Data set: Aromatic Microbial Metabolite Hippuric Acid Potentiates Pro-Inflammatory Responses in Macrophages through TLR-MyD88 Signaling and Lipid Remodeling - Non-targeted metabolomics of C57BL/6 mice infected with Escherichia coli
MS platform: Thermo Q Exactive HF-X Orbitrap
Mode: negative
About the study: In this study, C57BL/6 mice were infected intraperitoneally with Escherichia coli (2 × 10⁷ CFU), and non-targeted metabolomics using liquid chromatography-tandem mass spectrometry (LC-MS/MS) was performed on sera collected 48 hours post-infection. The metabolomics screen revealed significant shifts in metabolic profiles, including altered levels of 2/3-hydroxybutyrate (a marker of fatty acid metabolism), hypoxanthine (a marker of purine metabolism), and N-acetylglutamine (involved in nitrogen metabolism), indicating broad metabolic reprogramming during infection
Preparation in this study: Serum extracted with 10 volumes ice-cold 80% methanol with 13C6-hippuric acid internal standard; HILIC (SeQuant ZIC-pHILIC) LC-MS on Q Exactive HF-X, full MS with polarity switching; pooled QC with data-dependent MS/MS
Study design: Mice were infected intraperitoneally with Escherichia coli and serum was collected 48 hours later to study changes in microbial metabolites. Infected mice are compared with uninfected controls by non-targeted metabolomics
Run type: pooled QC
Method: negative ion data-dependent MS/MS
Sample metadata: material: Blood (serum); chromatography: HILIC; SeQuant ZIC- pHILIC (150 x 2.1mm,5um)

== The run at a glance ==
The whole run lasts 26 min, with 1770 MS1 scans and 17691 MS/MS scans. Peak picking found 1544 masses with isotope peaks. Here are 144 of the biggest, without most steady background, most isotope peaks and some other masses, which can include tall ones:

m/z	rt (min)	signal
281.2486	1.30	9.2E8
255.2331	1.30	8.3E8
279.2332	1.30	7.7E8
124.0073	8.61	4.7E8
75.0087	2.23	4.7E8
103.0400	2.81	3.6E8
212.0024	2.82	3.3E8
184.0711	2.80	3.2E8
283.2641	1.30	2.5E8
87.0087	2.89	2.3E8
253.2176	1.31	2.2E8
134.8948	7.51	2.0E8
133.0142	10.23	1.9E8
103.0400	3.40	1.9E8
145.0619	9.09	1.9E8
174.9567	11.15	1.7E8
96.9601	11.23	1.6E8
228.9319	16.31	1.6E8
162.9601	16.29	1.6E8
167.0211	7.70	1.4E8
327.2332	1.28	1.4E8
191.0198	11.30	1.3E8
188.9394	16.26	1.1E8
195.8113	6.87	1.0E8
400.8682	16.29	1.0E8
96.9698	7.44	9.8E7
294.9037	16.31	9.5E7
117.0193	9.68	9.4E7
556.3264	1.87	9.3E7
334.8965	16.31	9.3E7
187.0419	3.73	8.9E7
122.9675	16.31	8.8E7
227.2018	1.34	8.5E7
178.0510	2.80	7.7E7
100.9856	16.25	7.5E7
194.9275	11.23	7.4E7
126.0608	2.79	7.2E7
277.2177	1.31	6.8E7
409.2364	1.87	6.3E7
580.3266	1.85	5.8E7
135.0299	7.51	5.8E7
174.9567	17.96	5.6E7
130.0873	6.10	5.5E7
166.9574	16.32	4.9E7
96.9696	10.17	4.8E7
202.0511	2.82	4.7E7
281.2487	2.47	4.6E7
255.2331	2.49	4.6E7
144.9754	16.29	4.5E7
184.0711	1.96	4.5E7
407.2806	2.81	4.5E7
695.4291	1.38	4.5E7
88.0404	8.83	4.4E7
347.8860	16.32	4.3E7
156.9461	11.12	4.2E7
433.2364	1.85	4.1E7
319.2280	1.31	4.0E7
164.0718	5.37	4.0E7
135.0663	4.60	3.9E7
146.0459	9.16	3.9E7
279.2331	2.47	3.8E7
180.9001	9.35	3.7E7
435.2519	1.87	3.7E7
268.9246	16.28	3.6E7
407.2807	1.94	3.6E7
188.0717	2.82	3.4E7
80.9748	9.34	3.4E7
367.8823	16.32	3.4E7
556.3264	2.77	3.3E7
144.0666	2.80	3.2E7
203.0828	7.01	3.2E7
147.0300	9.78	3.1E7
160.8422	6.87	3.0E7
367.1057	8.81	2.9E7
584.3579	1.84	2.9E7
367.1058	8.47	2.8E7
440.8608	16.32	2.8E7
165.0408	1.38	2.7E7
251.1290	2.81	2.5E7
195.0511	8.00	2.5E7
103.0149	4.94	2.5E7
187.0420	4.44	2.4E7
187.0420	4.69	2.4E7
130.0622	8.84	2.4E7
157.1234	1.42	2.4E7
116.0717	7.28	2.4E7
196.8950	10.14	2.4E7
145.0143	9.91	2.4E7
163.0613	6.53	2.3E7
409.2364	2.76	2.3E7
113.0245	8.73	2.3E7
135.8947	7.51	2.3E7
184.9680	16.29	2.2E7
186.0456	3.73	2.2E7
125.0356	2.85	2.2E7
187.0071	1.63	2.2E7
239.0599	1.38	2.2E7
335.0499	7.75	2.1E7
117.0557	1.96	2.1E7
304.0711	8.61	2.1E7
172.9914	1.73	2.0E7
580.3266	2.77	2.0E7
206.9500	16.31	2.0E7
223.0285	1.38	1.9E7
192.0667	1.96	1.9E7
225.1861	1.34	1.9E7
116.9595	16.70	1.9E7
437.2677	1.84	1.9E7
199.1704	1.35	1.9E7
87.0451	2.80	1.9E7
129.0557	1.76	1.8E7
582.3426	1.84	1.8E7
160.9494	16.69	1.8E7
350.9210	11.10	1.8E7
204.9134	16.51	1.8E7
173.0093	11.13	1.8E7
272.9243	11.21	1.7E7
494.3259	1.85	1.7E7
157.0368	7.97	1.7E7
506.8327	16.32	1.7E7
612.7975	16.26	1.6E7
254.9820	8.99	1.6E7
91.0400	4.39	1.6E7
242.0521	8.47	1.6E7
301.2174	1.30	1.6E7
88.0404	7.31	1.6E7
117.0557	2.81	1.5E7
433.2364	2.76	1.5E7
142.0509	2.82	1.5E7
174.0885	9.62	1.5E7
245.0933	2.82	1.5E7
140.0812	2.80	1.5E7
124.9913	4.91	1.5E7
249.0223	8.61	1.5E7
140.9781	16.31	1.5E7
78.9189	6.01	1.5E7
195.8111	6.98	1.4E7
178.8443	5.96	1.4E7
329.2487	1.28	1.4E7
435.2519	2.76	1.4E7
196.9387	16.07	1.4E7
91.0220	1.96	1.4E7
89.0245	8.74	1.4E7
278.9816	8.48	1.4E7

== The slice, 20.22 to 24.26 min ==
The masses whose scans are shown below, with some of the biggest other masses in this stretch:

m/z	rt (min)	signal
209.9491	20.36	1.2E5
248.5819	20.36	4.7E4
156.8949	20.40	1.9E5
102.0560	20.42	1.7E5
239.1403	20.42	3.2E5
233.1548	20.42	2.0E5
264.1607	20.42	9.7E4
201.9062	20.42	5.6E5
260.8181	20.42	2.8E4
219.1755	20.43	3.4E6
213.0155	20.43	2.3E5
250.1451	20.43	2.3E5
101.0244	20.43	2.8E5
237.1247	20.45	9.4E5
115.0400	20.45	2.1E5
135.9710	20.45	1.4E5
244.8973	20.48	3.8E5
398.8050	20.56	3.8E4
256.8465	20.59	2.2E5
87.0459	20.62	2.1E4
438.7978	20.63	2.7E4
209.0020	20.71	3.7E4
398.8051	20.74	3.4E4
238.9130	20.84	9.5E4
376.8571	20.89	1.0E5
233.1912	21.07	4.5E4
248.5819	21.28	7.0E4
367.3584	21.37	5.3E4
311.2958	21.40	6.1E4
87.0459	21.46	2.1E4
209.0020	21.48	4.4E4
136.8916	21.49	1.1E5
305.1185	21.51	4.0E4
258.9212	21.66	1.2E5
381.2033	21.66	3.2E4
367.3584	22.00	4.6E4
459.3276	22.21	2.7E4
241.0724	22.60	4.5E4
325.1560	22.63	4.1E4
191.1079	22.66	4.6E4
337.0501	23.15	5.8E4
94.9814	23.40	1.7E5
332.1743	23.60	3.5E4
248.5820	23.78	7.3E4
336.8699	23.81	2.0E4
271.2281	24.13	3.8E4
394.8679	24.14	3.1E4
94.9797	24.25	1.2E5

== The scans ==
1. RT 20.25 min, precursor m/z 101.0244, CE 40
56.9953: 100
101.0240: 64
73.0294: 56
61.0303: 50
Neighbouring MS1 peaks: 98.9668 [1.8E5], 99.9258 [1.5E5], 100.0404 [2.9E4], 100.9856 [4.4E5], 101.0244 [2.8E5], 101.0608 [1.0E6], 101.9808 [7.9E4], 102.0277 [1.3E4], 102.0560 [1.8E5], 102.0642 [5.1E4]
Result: Composition C4H5O3-; not identified further. Estimated probability 0.95. The spectrum may be mixed.
Peaks: m/z 73.0294 C3H5O2- | m/z 101.0240 C4H5O3- precursor

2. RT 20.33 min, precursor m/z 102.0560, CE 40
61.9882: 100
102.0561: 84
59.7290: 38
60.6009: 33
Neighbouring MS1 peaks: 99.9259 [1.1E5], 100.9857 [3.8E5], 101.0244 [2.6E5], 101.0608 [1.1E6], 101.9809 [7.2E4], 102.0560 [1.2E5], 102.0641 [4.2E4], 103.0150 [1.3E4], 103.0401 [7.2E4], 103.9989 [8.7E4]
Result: Composition C4H8NO2-; not identified further. A better scan would help confirm this. Some main peaks are unassigned, so the spectrum may be mixed.

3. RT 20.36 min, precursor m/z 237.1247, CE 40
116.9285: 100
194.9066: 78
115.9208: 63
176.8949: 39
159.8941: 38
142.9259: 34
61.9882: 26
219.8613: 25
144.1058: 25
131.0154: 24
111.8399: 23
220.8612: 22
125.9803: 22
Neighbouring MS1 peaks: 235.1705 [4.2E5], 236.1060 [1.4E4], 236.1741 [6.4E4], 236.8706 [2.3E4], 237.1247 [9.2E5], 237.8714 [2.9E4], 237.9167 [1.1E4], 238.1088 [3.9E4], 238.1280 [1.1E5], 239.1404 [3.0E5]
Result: Tentative composition C12H17N2O3-. A better scan would help confirm this. Some main peaks are unassigned, so the spectrum may be mixed.

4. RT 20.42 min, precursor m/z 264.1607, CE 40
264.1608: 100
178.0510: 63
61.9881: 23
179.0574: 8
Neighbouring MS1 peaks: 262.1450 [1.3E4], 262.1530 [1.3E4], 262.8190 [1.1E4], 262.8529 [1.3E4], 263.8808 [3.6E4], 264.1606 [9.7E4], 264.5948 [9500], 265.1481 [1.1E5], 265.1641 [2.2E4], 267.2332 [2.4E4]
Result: Tentative composition C15H22NO3-. Estimated probability 0.68.
Peaks: m/z 178.0510 C9H8NO3- | m/z 264.1608 C15H22NO3- precursor

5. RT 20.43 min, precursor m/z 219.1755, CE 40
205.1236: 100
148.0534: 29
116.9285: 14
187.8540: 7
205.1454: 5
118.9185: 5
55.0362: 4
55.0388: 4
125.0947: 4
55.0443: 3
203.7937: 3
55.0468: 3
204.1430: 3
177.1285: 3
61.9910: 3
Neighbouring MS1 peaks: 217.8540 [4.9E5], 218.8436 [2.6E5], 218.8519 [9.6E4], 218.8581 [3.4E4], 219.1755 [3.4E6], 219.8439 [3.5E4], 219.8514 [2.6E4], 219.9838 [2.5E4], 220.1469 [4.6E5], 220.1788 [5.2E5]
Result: Tentative composition C15H23O-. Some main peaks are unassigned, so the spectrum may be mixed.

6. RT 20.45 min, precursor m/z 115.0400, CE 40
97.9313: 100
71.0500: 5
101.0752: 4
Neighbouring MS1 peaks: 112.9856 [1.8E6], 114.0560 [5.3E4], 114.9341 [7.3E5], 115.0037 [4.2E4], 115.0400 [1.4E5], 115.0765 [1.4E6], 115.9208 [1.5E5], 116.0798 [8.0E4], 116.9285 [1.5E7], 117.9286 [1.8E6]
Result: Tentative composition C5H7O3-. The spectrum may be mixed.

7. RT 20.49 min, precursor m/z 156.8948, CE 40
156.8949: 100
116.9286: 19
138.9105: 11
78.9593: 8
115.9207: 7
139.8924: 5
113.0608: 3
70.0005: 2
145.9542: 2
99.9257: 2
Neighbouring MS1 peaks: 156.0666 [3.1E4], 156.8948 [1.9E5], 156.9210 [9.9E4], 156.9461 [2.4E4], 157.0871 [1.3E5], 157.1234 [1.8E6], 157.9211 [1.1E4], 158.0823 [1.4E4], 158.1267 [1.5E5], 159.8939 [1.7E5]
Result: Likely inorganic or metal-containing ion. Estimated probability 0.80. The spectrum may be mixed.

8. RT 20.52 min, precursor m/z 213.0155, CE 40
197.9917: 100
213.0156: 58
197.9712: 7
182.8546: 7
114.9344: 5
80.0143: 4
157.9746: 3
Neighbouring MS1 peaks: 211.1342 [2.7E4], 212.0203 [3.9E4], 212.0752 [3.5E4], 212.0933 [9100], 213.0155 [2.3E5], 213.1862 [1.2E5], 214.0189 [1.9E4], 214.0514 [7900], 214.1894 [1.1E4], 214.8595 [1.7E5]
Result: C7H5N2O6-; most likely C7H6N2O6 as [M-H]-. No structure assigned. Estimated probability 0.86. Class: Phenols.
Peaks: m/z 80.0143 C4H2NO- | m/z 213.0156 C7H5N2O6- precursor

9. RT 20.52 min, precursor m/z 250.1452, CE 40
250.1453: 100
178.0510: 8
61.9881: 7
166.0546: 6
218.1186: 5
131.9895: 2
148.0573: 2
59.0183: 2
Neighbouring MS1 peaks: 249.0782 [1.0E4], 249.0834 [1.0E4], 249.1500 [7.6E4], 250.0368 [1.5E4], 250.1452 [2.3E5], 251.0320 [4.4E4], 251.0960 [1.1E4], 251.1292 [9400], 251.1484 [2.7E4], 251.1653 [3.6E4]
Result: Tentative composition C14H20NO3-. Estimated probability 0.71.
Peaks: m/z 178.0510 C9H8NO3- | m/z 218.1186 C13H16NO2- | m/z 250.1453 C14H20NO3- precursor

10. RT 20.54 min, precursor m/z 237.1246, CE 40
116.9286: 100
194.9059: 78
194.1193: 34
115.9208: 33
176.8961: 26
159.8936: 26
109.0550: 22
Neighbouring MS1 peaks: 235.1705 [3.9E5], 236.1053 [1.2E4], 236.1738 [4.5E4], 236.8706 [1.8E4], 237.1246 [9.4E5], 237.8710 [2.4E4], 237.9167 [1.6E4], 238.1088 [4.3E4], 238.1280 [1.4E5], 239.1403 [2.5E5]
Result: C12H17N2O3-; most likely C12H18N2O3 as [M-H]-. No structure assigned. Some main peaks are unassigned, so the spectrum may be mixed.

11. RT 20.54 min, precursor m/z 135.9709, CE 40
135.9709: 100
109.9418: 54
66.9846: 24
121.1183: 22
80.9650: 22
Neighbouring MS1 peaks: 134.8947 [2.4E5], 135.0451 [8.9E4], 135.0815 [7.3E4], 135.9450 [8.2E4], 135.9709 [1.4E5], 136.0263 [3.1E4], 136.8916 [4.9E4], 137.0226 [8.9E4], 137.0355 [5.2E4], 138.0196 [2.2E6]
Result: Likely inorganic or metal-containing ion. Estimated probability 0.65. The spectrum may be mixed.

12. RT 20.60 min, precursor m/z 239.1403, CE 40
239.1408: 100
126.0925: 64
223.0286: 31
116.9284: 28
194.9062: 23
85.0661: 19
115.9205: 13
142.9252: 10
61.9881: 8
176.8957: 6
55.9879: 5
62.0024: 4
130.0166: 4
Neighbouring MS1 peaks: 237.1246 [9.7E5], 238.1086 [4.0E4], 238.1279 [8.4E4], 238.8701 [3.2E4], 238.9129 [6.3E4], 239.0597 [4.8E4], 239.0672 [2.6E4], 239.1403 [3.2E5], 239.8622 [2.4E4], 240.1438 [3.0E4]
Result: Tentative composition C12H19N2O3-.

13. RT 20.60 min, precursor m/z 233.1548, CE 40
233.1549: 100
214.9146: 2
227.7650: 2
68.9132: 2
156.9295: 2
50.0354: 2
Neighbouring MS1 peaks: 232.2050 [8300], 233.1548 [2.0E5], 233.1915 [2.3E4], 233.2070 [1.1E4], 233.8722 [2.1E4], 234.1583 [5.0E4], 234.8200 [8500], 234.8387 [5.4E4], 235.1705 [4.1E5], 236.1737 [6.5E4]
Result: Tentative composition C15H21O2-.

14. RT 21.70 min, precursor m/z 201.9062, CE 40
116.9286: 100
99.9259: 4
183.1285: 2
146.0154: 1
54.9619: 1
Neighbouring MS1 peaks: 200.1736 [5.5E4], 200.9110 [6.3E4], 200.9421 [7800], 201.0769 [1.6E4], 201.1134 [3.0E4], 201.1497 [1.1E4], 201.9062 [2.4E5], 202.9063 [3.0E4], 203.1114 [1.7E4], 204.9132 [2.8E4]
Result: Likely inorganic or metal-containing ion. Estimated probability 0.65.

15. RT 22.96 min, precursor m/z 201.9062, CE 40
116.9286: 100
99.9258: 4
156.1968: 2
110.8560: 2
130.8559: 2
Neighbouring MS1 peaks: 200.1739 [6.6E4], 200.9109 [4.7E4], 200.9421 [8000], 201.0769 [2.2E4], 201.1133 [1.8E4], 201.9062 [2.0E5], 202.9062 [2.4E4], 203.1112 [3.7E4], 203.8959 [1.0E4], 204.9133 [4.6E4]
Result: Likely inorganic or metal-containing ion. Estimated probability 0.65.

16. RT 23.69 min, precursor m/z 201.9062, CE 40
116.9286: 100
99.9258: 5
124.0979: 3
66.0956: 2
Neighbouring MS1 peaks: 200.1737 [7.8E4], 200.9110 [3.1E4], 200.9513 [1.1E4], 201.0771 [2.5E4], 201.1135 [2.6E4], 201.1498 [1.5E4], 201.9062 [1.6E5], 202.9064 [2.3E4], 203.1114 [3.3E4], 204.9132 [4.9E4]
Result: Likely inorganic or metal-containing ion. Estimated probability 0.65.

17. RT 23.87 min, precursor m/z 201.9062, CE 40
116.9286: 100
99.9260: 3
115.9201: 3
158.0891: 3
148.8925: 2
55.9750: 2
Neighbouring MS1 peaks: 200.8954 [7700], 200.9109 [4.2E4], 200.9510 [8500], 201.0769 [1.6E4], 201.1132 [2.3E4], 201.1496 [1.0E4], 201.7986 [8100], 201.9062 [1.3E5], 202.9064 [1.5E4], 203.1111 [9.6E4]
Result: Reads as iron adduct ion (FeCHNO6Na-). Estimated probability 0.57.

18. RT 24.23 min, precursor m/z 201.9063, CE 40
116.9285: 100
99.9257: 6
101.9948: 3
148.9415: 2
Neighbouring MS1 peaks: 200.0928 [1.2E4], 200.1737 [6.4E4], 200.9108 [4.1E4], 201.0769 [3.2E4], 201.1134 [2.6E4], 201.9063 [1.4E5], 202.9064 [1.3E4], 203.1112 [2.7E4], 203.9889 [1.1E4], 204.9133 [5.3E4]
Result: Likely inorganic or metal-containing ion. Estimated probability 0.65.

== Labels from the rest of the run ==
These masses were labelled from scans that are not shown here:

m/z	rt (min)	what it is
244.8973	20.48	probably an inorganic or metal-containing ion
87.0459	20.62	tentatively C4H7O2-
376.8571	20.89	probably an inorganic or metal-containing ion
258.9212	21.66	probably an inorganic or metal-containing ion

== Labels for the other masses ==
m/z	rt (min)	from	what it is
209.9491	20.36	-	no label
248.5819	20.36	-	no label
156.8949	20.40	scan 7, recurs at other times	probably an inorganic or metal-containing ion (perhaps background, or a peak's tail)
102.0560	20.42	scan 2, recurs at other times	probably C4H8NO2- (the spectrum may be mixed) (perhaps background, or a peak's tail)
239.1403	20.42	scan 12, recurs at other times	tentatively C12H19N2O3- (perhaps background, or a peak's tail)
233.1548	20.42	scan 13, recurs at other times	tentatively C15H21O2- (perhaps background, or a peak's tail)
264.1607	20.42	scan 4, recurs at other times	tentatively C15H22NO3- (perhaps background, or a peak's tail)
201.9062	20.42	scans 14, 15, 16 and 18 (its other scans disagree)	probably an inorganic or metal-containing ion
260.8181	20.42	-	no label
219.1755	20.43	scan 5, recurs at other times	tentatively C15H23O- (the spectrum may be mixed) (perhaps background, or a peak's tail)
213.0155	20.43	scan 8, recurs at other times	probably C7H6N2O6 [M-H]- (perhaps background, or a peak's tail)
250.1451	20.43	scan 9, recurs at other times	tentatively C14H20NO3- (perhaps background, or a peak's tail)
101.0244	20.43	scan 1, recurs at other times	C4H5O3- (the spectrum may be mixed) (perhaps background, or a peak's tail)
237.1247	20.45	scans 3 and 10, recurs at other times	probably C12H18N2O3 [M-H]- (the spectrum may be mixed) (perhaps background, or a peak's tail)
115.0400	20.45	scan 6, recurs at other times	tentatively C5H7O3- (the spectrum may be mixed) (perhaps background, or a peak's tail)
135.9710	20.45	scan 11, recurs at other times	probably an inorganic or metal-containing ion (perhaps background, or a peak's tail)
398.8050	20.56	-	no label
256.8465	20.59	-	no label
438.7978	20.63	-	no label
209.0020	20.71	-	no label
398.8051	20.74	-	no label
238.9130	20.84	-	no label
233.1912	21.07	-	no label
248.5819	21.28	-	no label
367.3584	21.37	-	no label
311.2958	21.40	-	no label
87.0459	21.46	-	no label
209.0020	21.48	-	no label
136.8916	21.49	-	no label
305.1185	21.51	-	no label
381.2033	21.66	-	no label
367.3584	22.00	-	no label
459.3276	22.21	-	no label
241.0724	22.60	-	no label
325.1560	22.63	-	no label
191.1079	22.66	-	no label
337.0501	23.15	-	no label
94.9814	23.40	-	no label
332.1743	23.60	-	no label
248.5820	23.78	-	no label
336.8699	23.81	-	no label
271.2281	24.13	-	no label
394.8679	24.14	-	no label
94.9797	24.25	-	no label